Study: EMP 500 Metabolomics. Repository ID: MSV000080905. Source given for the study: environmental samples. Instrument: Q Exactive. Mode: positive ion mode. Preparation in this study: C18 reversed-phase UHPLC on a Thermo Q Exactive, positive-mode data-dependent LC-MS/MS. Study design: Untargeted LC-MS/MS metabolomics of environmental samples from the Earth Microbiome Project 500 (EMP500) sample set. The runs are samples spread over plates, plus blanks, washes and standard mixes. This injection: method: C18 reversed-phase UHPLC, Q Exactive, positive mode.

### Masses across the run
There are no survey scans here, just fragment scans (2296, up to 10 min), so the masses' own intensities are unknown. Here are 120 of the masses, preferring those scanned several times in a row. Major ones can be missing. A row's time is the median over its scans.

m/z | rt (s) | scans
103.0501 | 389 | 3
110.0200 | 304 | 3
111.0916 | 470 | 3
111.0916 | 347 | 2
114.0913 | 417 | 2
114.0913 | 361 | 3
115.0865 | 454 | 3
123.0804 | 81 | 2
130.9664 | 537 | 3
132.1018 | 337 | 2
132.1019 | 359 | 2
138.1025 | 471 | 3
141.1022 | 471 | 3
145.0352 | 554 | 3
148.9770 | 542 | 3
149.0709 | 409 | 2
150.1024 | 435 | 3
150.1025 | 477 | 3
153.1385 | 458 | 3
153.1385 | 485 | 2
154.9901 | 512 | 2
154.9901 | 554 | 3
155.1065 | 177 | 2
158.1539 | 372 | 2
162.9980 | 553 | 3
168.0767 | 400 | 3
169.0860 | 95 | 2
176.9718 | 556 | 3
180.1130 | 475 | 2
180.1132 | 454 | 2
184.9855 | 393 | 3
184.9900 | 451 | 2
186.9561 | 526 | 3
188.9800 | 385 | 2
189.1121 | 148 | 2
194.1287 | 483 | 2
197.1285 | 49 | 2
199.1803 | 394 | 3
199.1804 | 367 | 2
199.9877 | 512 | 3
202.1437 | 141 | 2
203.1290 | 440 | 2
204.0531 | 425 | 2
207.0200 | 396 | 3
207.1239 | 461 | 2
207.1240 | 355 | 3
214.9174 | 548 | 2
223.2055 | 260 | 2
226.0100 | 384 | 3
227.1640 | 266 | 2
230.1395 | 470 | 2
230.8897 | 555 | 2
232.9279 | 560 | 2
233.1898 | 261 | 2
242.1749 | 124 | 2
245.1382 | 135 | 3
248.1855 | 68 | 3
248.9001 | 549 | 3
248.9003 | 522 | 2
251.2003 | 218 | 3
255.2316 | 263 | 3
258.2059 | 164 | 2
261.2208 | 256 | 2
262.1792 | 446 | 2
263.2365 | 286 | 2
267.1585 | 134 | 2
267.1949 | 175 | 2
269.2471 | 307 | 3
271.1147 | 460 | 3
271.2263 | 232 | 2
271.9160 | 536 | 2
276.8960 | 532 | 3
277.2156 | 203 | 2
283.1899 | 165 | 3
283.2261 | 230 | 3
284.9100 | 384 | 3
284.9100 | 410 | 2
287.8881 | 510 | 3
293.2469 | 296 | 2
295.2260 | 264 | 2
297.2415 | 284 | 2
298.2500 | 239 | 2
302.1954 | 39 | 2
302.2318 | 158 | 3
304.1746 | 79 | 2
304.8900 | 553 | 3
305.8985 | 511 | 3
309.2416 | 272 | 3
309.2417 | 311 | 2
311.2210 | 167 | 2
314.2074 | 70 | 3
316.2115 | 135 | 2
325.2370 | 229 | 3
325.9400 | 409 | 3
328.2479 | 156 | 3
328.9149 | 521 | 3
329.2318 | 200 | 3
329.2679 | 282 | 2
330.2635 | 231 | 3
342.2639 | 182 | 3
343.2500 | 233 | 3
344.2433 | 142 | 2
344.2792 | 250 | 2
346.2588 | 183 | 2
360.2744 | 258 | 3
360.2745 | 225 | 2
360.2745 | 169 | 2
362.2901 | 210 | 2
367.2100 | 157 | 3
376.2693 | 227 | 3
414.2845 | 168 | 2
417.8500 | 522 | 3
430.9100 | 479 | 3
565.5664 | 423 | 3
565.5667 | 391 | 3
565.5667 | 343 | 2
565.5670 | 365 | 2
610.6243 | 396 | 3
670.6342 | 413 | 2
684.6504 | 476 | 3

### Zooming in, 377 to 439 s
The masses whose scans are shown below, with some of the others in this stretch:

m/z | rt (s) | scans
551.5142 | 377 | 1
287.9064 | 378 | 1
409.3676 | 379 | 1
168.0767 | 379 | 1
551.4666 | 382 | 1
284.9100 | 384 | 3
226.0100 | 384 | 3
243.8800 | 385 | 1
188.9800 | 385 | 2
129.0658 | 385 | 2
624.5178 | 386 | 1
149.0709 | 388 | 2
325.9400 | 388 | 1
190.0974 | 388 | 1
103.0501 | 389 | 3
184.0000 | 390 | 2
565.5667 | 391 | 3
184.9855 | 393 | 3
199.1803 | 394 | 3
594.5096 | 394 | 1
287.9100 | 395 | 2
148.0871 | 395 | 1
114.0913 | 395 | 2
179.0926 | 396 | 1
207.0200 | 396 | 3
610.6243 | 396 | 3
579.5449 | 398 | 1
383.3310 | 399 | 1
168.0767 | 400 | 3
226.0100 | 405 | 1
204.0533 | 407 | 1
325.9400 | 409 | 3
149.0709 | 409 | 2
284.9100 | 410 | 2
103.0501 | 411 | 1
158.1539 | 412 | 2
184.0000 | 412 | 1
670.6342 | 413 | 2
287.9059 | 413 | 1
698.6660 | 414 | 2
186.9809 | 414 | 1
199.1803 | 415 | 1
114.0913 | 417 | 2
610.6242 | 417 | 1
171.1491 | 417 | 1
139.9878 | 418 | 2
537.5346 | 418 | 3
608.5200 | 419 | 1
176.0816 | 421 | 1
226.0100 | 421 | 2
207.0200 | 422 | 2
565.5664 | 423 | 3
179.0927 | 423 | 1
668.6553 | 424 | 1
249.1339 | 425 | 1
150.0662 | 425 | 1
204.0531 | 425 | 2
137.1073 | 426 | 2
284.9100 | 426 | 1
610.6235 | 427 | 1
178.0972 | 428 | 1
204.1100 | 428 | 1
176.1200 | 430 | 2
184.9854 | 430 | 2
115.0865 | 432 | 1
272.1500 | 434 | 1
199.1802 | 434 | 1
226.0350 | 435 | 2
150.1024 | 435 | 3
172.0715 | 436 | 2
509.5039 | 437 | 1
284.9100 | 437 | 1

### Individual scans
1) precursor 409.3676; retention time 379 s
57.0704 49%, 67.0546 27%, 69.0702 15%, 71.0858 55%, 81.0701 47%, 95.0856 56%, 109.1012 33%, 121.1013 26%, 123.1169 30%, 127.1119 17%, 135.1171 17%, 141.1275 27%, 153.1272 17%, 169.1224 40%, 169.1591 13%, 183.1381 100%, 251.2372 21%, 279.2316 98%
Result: Ion formula C26H49O3+; adduct and structure open. Confidence 0.99.
Peak assignments: m/z 279.2316 C18H31O2+; m/z 251.2372 C17H31O+; m/z 183.1381 C11H19O2+; m/z 169.1591 C11H21O+; m/z 169.1224 C10H17O2+; m/z 153.1272 C10H17O+; m/z 141.1275 C9H17O+; m/z 135.1171 C10H15+; m/z 127.1119 C8H15O+; m/z 123.1169 C9H15+; m/z 109.1012 C8H13+; m/z 95.0856 C7H11+; m/z 81.0701 C6H9+; m/z 71.0858 C5H11+; m/z 69.0702 C5H9+; m/z 67.0546 C5H7+; m/z 57.0704 C4H9+

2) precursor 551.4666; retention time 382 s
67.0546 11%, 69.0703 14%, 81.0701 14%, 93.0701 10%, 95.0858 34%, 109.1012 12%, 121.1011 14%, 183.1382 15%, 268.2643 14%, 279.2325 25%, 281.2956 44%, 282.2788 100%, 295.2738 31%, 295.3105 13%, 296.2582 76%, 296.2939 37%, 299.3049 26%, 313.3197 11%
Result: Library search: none. No confident formula. Low-mass fragments fit 109.1012 C8H13+, 95.0858 C7H11+, 93.0701 C7H9+, 81.0701 C6H9+, 69.0703 C5H9+, 67.0546 C5H7+.

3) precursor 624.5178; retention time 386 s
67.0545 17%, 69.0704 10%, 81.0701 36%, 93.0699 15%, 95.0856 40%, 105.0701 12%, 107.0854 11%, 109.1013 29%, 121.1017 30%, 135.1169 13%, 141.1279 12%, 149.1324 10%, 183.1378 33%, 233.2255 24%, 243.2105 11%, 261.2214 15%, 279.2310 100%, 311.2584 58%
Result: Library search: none. Candidate ion formulas, none certain: C37H70NO6+ 0.80. If right, neutral C37H66O6, [M+NH4]+. Assuming C37H70NO6+: assigned product ions: 311.2584 C19H35O3+, 279.2310 C18H31O2+, 261.2214 C18H29O+, 243.2105 C18H27+, 233.2255 C17H29+, 183.1378 C11H19O2+, 149.1324 C11H17+, 141.1279 C9H17O+, 135.1169 C10H15+, 109.1013 C8H13+, 107.0854 C8H11+, 105.0701 C8H9+, 95.0856 C7H11+, 93.0699 C7H9+, 81.0701 C6H9+, 69.0704 C5H9+, 67.0545 C5H7+.

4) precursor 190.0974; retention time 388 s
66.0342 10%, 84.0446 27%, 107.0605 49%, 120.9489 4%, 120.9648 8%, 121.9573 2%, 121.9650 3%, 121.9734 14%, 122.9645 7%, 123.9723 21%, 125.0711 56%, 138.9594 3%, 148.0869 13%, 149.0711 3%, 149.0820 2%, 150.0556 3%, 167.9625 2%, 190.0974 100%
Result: Ion C10H12N3O+, likely [M+H]+ of C10H11N3O; structure open. Confidence 0.92.
Structure candidates for C10H11N3O [M+H]+, most likely first: 0.20 Cc1cc(C)n2c(=O)cc(C)nc2n1 (in silico); 0.80 none of these
Peak assignments: m/z 190.0974 C10H12N3O+ precursor; m/z 149.0711 C8H9N2O+ (loss of C2H3N); m/z 148.0869 C8H10N3+ (loss of C2H2O); m/z 125.0711 C6H9N2O+ (loss of C4H3N); m/z 107.0605 C6H7N2+ (loss of C4H5NO); m/z 84.0446 C4H6NO+; m/z 66.0342 C4H4N+

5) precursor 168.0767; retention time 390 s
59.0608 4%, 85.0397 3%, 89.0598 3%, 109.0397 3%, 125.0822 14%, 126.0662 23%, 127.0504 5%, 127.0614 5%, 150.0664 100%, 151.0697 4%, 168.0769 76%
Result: Ion C7H10N3O2+, likely [M+H]+ of C7H9N3O2; structure open. Confidence 0.97.
Structure candidates for C7H9N3O2 [M+H]+, most likely first: 0.06 N-(6-methoxypyrimidin-4-yl)acetamide, COc1cc(NC(C)=O)ncn1; 0.04 CC(=O)c1c(N)nc(C)[nH]c1=O (in silico); 0.03 N-(2-methyl-6-oxo-1H-pyrimidin-4-yl)acetamide, CC(=O)Nc1cc(=O)[nH]c(C)n1 (in silico); 0.87 none of these
Peak assignments: m/z 168.0769 C7H10N3O2+ precursor; m/z 150.0664 C7H8N3O+ (loss of H2O); m/z 127.0504 C5H7N2O2+ (loss of C2H3N); m/z 126.0662 C5H8N3O+ (loss of C2H2O); m/z 59.0608 C2H7N2+

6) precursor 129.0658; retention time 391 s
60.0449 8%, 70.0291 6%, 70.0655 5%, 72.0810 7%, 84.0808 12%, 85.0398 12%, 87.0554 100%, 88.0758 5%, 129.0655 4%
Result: Ion formula C5H9N2O2+; adduct and structure open. Confidence 1.00.
Peak assignments: m/z 129.0655 C5H9N2O2+ precursor; m/z 87.0554 C3H7N2O+ (loss of C2H2O); m/z 85.0398 C3H5N2O+ (loss of C2H4O); m/z 70.0655 C4H8N+ (loss of CHNO2); m/z 70.0291 C3H4NO+ (loss of C2H5NO); m/z 60.0449 C2H6NO+ (loss of C3H3NO)

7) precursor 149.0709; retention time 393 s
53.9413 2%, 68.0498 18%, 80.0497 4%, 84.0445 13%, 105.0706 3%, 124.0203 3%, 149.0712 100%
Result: Ion formula C8H9N2O+; adduct and structure open. Confidence 0.96.
Peak assignments: m/z 149.0712 C8H9N2O+ precursor; m/z 84.0445 C4H6NO+ (loss of C4H3N); m/z 80.0497 C5H6N+ (loss of C3H3NO); m/z 68.0498 C4H6N+ (loss of C4H3NO)

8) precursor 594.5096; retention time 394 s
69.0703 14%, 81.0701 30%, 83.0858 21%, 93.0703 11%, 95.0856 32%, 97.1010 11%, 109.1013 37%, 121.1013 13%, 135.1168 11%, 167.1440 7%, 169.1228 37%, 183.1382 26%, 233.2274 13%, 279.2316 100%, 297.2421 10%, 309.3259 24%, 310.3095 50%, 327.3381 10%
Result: Tentative composition C36H68NO5+. This spectrum alone may not be enough to confirm it. Confidence 0.67.
Peak assignments: m/z 310.3095 C20H40NO+; m/z 297.2421 C18H33O3+; m/z 279.2316 C18H31O2+; m/z 233.2274 C17H29+; m/z 183.1382 C11H19O2+; m/z 169.1228 C10H17O2+; m/z 167.1440 C11H19O+; m/z 135.1168 C10H15+; m/z 109.1013 C8H13+; m/z 97.1010 C7H13+; m/z 95.0856 C7H11+; m/z 93.0703 C7H9+; m/z 83.0858 C6H11+; m/z 81.0701 C6H9+; m/z 69.0703 C5H9+

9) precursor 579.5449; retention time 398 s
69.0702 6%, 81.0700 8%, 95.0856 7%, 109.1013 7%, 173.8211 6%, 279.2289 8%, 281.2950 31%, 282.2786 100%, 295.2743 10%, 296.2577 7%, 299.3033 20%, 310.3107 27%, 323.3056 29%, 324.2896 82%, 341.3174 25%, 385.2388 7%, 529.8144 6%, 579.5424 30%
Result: Ion C36H71N2O3+, likely [M+H]+ of C36H70N2O3; structure open. Confidence 0.94. Class: Fatty Acyls.
Structure candidates for C36H70N2O3 [M+H]+, most likely first: 0.22 CCCCCCCCCCCCCCCC(=O)NCCN(C(C)=O)C(=O)CCCCCCCCCCCCCCC (in silico); 0.78 none of these
Peak assignments: m/z 579.5424 C36H71N2O3+ precursor; m/z 341.3174 C20H41N2O2+; m/z 324.2896 C20H38NO2+; m/z 323.3056 C20H39N2O+; m/z 310.3107 C20H40NO+; m/z 296.2577 C18H34NO2+; m/z 295.2743 C18H35N2O+; m/z 282.2786 C18H36NO+; m/z 281.2950 C18H37N2+; m/z 109.1013 C8H13+; m/z 95.0856 C7H11+; m/z 81.0700 C6H9+; m/z 69.0702 C5H9+

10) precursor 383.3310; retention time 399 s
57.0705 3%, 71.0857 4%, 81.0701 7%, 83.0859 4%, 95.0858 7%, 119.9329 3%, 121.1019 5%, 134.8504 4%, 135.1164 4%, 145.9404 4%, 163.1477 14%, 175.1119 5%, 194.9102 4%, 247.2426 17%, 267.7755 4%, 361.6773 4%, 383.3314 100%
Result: Ion formula C27H43O+; adduct and structure open. Confidence 0.91.
Peak assignments: m/z 383.3314 C27H43O+ precursor; m/z 247.2426 C18H31+; m/z 175.1119 C12H15O+; m/z 163.1477 C12H19+; m/z 135.1164 C10H15+; m/z 95.0858 C7H11+; m/z 83.0859 C6H11+; m/z 81.0701 C6H9+; m/z 71.0857 C5H11+; m/z 57.0705 C4H9+

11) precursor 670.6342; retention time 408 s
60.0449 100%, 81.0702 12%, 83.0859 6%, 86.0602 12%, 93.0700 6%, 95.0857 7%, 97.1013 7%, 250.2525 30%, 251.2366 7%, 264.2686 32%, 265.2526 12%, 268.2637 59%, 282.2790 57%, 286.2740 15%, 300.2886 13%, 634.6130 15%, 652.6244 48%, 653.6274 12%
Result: Ion C41H84NO5+, likely [M+H]+ of C41H83NO5; structure open. Confidence 0.99. Class: Sphingolipids.
Peak assignments: m/z 652.6244 C41H82NO4+ (loss of H2O); m/z 634.6130 C41H80NO3+ (loss of 2 H2O); m/z 300.2886 C18H38NO2+; m/z 286.2740 C17H36NO2+; m/z 282.2790 C18H36NO+; m/z 268.2637 C17H34NO+; m/z 265.2526 C18H33O+; m/z 264.2686 C18H34N+; m/z 251.2366 C17H31O+; m/z 250.2525 C17H32N+; m/z 97.1013 C7H13+; m/z 95.0857 C7H11+; m/z 93.0700 C7H9+; m/z 86.0602 C4H8NO+; m/z 83.0859 C6H11+; m/z 81.0702 C6H9+; m/z 60.0449 C2H6NO+

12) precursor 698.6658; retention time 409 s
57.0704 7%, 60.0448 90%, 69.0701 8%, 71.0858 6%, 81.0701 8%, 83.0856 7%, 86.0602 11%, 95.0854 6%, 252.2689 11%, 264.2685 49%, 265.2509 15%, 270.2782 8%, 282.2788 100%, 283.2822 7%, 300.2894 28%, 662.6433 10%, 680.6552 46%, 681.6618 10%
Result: Ion C43H88NO5+, likely [M+H]+ of C43H87NO5; structure open. Confidence 0.98. Class: Sphingolipids.
Peak assignments: m/z 680.6552 C43H86NO4+ (loss of H2O); m/z 662.6433 C43H84NO3+ (loss of 2 H2O); m/z 300.2894 C18H38NO2+; m/z 282.2788 C18H36NO+; m/z 270.2782 C17H36NO+; m/z 264.2685 C18H34N+; m/z 252.2689 C17H34N+; m/z 95.0854 C7H11+; m/z 86.0602 C4H8NO+; m/z 83.0856 C6H11+; m/z 81.0701 C6H9+; m/z 71.0858 C5H11+; m/z 69.0701 C5H9+; m/z 60.0448 C2H6NO+; m/z 57.0704 C4H9+

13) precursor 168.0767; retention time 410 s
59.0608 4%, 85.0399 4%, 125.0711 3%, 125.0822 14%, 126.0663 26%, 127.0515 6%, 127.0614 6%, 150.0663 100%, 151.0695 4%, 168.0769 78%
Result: Ion C7H10N3O2+, likely [M+H]+ of C7H9N3O2; structure open. Confidence 0.97.
Structure candidates for C7H9N3O2 [M+H]+, most likely first: 0.06 N-(6-methoxypyrimidin-4-yl)acetamide, COc1cc(NC(C)=O)ncn1; 0.04 CC(=O)c1c(N)nc(C)[nH]c1=O (in silico); 0.03 N-(2-methyl-6-oxo-1H-pyrimidin-4-yl)acetamide, CC(=O)Nc1cc(=O)[nH]c(C)n1 (in silico); 0.87 none of these
Peak assignments: m/z 168.0769 C7H10N3O2+ precursor; m/z 150.0663 C7H8N3O+ (loss of H2O); m/z 126.0663 C5H8N3O+ (loss of C2H2O); m/z 59.0608 C2H7N2+

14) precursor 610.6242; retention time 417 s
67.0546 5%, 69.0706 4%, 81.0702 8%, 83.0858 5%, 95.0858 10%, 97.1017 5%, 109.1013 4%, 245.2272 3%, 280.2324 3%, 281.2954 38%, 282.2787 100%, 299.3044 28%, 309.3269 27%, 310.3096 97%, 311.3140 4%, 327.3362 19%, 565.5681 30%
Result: Ion formula C38H80N3O2+; adduct and structure open. This ion alone may not settle the call. Confidence 0.91.
Peak assignments: m/z 565.5681 C36H73N2O2+ (loss of C2H7N); m/z 327.3362 C20H43N2O+; m/z 310.3096 C20H40NO+; m/z 309.3269 C20H41N2+; m/z 299.3044 C18H39N2O+; m/z 282.2787 C18H36NO+; m/z 281.2954 C18H37N2+; m/z 109.1013 C8H13+; m/z 97.1017 C7H13+; m/z 95.0858 C7H11+; m/z 83.0858 C6H11+; m/z 81.0702 C6H9+; m/z 69.0706 C5H9+; m/z 67.0546 C5H7+

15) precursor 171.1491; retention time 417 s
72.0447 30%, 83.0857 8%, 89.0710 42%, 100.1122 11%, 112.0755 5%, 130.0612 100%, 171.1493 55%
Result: Ion C9H19N2O+, likely [M+H]+ of C9H18N2O; structure open.

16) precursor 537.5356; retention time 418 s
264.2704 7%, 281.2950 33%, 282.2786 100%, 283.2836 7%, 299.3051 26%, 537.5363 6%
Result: [M+H]+ of C34H68N2O2; a weak lead is N-[2-(hexadecanoylamino)ethyl]hexadecanamide, CCCCCCCCCCCCCCCC(=O)NCCNC(=O)CCCCCCCCCCCCCCC or something close to it. Confidence 0.68. Class: Fatty Acyls.
Peak assignments: m/z 537.5363 C34H69N2O2+ precursor; m/z 299.3051 C18H39N2O+; m/z 282.2786 C18H36NO+; m/z 281.2950 C18H37N2+

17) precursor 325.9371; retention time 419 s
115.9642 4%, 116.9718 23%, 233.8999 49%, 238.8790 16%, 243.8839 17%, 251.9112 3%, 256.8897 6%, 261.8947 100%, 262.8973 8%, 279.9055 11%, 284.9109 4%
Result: Likely inorganic or metal-containing ion. Confidence 0.80.

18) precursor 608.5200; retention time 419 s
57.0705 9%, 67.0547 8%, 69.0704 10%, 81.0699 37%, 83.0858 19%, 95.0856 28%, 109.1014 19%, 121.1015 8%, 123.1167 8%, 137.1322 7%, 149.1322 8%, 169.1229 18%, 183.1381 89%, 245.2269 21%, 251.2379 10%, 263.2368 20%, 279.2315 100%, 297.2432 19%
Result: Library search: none. No confident formula. Low-mass fragments fit 169.1229 C10H17O2+, 149.1322 C11H17+, 137.1322 C10H17+, 123.1167 C9H15+, 109.1014 C8H13+, 95.0856 C7H11+, 83.0858 C6H11+, 81.0699 C6H9+, 69.0704 C5H9+, 67.0547 C5H7+, 57.0705 C4H9+.

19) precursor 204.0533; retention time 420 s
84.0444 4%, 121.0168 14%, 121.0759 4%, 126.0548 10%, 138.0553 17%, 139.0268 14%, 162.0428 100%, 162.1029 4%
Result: Ion formula C8H11KN3O+; adduct and structure open. This ion alone may not settle the call. Confidence 0.95.
Peak assignments: m/z 162.0428 C6H9KN3+ (loss of C2H2O); m/z 139.0268 C4H8KN2O+ (loss of C4H3N); m/z 121.0168 C4H6KN2+ (loss of C4H5NO)

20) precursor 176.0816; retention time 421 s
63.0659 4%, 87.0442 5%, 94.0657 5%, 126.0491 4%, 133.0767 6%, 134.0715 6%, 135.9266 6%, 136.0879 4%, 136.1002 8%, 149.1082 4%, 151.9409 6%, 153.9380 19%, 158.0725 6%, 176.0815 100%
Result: Tentative composition C9H10N3O+. This spectrum alone may not be enough to confirm it.

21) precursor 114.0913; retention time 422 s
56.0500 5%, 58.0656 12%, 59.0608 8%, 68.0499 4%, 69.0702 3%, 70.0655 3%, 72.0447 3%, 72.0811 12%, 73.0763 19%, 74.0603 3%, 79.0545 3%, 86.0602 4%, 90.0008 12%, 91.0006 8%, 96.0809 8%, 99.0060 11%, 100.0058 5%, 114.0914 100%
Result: Ion C6H12NO+, likely [M+H]+ of C6H11NO; structure open.

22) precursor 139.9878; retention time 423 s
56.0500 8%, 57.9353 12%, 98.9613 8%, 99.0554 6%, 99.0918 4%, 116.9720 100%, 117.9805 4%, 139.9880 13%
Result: Reads as nickel adduct ion (NiC4H6N2+). Confidence 0.60.

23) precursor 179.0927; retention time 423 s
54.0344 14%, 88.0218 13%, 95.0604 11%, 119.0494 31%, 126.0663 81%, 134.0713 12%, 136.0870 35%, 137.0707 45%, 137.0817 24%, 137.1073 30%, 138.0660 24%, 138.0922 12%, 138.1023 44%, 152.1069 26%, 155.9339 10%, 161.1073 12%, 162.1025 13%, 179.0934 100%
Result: Tentative composition C8H11N4O+. Confidence 0.53.
Structure candidates for C8H10N4O [M+H]+, most likely first: 0.14 4,6-dimethyl-7,8-dihydro-3H-pteridin-2-one, CC1=Nc2c(nc(=O)[nH]c2C)NC1; 0.07 Cc1nc(N)nc2c1CCC(=O)N2; 0.07 6,7-dimethyl-6,7-dihydro-3H-pteridin-4-one, CC1N=c2nc[nH]c(=O)c2=NC1C; 0.72 none of these
Peak assignments: m/z 179.0934 C8H11N4O+ precursor; m/z 138.0660 C6H8N3O+ (loss of C2H3N); m/z 137.0817 C6H9N4+ (loss of C2H2O); m/z 137.0707 C7H9N2O+ (loss of CH2N2); m/z 136.0870 C7H10N3+ (loss of HNCO); m/z 134.0713 C7H8N3+ (loss of CH3NO); m/z 126.0663 C5H8N3O+ (loss of C3H3N); m/z 95.0604 C5H7N2+ (loss of C3H4N2O); m/z 54.0344 C3H4N+

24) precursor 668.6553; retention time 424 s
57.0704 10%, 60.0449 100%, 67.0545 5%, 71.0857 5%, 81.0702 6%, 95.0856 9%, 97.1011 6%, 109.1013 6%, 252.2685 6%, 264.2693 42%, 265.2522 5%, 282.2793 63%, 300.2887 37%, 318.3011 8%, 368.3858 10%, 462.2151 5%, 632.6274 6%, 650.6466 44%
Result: Ion C42H86NO4+, likely [M+H]+ of C42H85NO4; structure open. Confidence 0.96. Class: Sphingolipids.
Peak assignments: m/z 650.6466 C42H84NO3+ (loss of H2O); m/z 318.3011 C18H40NO3+; m/z 300.2887 C18H38NO2+; m/z 282.2793 C18H36NO+; m/z 265.2522 C18H33O+; m/z 264.2693 C18H34N+; m/z 252.2685 C17H34N+; m/z 109.1013 C8H13+; m/z 97.1011 C7H13+; m/z 95.0856 C7H11+; m/z 81.0702 C6H9+; m/z 71.0857 C5H11+; m/z 67.0545 C5H7+; m/z 60.0449 C2H6NO+; m/z 57.0704 C4H9+

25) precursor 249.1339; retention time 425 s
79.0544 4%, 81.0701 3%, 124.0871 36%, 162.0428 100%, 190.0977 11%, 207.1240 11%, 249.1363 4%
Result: Tentative composition C12H17N4O2+. This ion alone may not settle the call. Confidence 0.88.
Peak assignments: m/z 249.1363 C12H17N4O2+ precursor; m/z 207.1240 C10H15N4O+ (loss of C2H2O); m/z 190.0977 C10H12N3O+ (loss of C2H5NO); m/z 162.0428 C8H6N2O2+•; m/z 124.0871 C6H10N3+

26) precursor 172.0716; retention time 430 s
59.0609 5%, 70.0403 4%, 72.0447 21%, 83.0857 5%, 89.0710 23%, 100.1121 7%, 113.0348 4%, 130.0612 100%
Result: Ion C6H10N3O3+, likely [M+H]+ of C6H9N3O3; structure open. Confidence 0.98.
Structure candidates for C6H9N3O3 [M+H]+, most likely first: 0.09 CC(=O)NC1CNC(=O)NC1=O (in silico); 0.08 N-(4-methyl-2,5-dioxoimidazolidin-4-yl)acetamide, CC(=O)NC1(C)NC(=O)NC1=O; 0.07 N-[(2,5-dioxoimidazolidin-4-yl)methyl]acetamide, CC(=O)NCC1NC(=O)NC1=O; 0.05 N-(3-methyl-2,5-dioxoimidazolidin-4-yl)acetamide, CC(=O)NC1C(=O)NC(=O)N1C; 0.71 none of these
Peak assignments: m/z 130.0612 C4H8N3O2+ (loss of C2H2O); m/z 89.0710 C3H9N2O+ (loss of C3HNO2); m/z 72.0447 C3H6NO+; m/z 59.0609 C2H7N2+

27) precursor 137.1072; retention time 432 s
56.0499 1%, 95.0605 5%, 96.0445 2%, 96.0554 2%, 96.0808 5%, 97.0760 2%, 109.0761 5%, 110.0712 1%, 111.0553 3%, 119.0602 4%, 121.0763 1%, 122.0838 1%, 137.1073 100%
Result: Ion formula C8H13N2+; adduct and structure open. Confidence 1.00.
Peak assignments: m/z 137.1073 C8H13N2+ precursor; m/z 122.0838 C7H10N2+•; m/z 121.0763 C7H9N2+ (loss of CH4); m/z 109.0761 C6H9N2+ (loss of C2H4); m/z 97.0760 C5H9N2+ (loss of C3H4); m/z 96.0808 C6H10N+ (loss of C2H3N); m/z 95.0605 C5H7N2+ (loss of C3H6); m/z 56.0499 C3H6N+ (loss of C5H7N)

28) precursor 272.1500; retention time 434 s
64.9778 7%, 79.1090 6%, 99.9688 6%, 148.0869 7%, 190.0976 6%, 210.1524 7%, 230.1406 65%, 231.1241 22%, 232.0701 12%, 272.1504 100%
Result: Ion formula C14H18N5O+; adduct and structure open. This ion alone may not settle the call. Confidence 0.92.
Peak assignments: m/z 272.1504 C14H18N5O+ precursor; m/z 231.1241 C12H15N4O+ (loss of C2H3N); m/z 230.1406 C12H16N5+ (loss of C2H2O); m/z 190.0976 C10H12N3O+ (loss of C4H6N2); m/z 148.0869 C8H10N3+

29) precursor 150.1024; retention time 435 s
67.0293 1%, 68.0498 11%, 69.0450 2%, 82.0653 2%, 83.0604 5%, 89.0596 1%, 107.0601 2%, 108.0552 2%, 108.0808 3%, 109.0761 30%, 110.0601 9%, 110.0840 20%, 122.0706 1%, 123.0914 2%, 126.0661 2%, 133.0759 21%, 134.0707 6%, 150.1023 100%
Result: Ion formula C8H12N3+; adduct and structure open. Confidence 1.00.
Peak assignments: m/z 150.1023 C8H12N3+ precursor; m/z 134.0707 C7H8N3+ (loss of CH4); m/z 133.0759 C8H9N2+ (loss of NH3); m/z 123.0914 C7H11N2+ (loss of HCN); m/z 109.0761 C6H9N2+ (loss of C2H3N); m/z 108.0808 C7H10N+ (loss of CH2N2); m/z 108.0552 C5H6N3+ (loss of C3H6); m/z 107.0601 C6H7N2+ (loss of C2H5N); m/z 83.0604 C4H7N2+ (loss of C4H5N); m/z 82.0653 C5H8N+ (loss of C3H4N2); m/z 69.0450 C3H5N2+ (loss of C5H7N); m/z 68.0498 C4H6N+ (loss of C4H6N2)

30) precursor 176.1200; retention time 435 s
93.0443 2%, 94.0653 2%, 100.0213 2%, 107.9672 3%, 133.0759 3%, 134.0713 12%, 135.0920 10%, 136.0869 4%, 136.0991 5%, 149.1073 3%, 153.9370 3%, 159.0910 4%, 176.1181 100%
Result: Ion formula C10H14N3+; adduct and structure open. Confidence 0.90.
Peak assignments: m/z 176.1181 C10H14N3+ precursor; m/z 159.0910 C10H11N2+ (loss of NH3); m/z 149.1073 C9H13N2+ (loss of HCN); m/z 136.0991 C8H12N2+•; m/z 136.0869 C7H10N3+ (loss of C3H4); m/z 135.0920 C8H11N2+ (loss of C2H3N); m/z 134.0713 C7H8N3+ (loss of C3H6); m/z 133.0759 C8H9N2+ (loss of C2H5N); m/z 94.0653 C6H8N+ (loss of C4H6N2); m/z 93.0443 C5H5N2+ (loss of C5H9N)

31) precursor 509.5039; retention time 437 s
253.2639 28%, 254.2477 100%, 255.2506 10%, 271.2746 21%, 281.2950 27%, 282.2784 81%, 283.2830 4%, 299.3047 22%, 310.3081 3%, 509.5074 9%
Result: Ion C32H65N2O2+, likely [M+H]+ of C32H64N2O2; structure open. Confidence 0.94. Class: Fatty Acyls.
Structure candidates for C32H64N2O2 [M+H]+, most likely first: 0.50 N-[2-(tetradecanoylamino)ethyl]hexadecanamide, CCCCCCCCCCCCCCCC(=O)NCCNC(=O)CCCCCCCCCCCCC; 0.50 none of these
Peak assignments: m/z 509.5074 C32H65N2O2+ precursor; m/z 299.3047 C18H39N2O+; m/z 282.2784 C18H36NO+; m/z 281.2950 C18H37N2+; m/z 271.2746 C16H35N2O+; m/z 254.2477 C16H32NO+; m/z 253.2639 C16H33N2+

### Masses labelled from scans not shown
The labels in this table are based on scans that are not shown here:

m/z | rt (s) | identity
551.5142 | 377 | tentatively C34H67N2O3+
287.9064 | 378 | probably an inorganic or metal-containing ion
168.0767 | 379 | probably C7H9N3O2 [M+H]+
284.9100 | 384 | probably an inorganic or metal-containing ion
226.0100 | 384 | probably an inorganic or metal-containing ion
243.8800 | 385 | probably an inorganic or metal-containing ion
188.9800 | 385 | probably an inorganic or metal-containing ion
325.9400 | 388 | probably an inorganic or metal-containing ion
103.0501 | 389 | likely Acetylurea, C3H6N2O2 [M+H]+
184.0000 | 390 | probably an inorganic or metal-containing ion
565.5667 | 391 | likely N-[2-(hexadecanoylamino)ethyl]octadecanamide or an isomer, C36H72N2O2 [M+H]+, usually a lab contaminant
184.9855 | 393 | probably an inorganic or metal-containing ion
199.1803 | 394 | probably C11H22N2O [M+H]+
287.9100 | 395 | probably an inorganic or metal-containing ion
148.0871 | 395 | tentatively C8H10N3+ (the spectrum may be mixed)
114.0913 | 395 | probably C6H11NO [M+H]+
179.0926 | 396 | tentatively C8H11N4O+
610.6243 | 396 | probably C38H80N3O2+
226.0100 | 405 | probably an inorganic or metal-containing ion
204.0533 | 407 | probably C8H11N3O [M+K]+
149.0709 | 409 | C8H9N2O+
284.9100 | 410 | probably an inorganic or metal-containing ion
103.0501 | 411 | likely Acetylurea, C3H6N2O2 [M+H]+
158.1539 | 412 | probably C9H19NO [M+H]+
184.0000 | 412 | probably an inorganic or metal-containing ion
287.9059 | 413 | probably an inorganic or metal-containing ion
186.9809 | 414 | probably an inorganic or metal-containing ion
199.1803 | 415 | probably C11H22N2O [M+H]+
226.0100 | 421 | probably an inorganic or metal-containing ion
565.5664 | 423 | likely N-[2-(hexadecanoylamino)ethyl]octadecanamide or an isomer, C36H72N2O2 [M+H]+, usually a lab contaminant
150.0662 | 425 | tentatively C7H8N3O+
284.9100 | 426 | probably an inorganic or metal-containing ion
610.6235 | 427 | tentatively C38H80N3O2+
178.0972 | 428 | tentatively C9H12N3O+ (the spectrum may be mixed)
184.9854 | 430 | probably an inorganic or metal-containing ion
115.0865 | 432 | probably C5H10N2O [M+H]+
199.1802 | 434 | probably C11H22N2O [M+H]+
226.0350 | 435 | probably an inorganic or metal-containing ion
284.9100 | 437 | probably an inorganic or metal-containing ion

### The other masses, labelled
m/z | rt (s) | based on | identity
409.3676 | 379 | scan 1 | C26H49O3+
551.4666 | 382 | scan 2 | unlabelled
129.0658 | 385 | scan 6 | C5H9N2O2+
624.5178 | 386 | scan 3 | unlabelled
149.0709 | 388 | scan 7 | C8H9N2O+
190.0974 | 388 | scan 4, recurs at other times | probably C10H11N3O [M+H]+ (perhaps background, or a peak's tail)
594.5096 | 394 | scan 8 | tentatively C36H68NO5+
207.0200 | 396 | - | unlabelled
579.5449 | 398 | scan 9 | probably C36H70N2O3 [M+H]+
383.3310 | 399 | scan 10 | C27H43O+
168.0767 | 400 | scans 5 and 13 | probably C7H9N3O2 [M+H]+
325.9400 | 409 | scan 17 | probably an inorganic or metal-containing ion
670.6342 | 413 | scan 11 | probably C41H83NO5 [M+H]+
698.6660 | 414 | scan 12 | probably C43H87NO5 [M+H]+
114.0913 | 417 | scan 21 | probably C6H11NO [M+H]+
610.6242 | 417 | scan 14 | probably C38H80N3O2+
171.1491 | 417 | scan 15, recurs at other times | probably C9H18N2O [M+H]+ (perhaps background, or a peak's tail)
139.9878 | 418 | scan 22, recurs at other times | probably a nickel adduct ion (perhaps background, or a peak's tail)
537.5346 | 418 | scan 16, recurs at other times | tentatively N-[2-(hexadecanoylamino)ethyl]hexadecanamide or an isomer, C34H68N2O2 [M+H]+, usually a lab contaminant (perhaps background, or a peak's tail)
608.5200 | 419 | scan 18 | unlabelled
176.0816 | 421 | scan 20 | tentatively C9H10N3O+
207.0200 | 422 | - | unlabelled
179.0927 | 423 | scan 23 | tentatively C8H11N4O+
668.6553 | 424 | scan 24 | probably C42H85NO4 [M+H]+
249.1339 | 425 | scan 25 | tentatively C12H17N4O2+
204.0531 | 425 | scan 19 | probably C8H11KN3O+
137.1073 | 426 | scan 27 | C8H13N2+
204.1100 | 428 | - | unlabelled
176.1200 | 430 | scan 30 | C10H14N3+
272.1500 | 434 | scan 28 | probably C14H18N5O+
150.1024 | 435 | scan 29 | C8H12N3+
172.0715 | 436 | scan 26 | probably C6H9N3O3 [M+H]+
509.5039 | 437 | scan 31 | probably C32H64N2O2 [M+H]+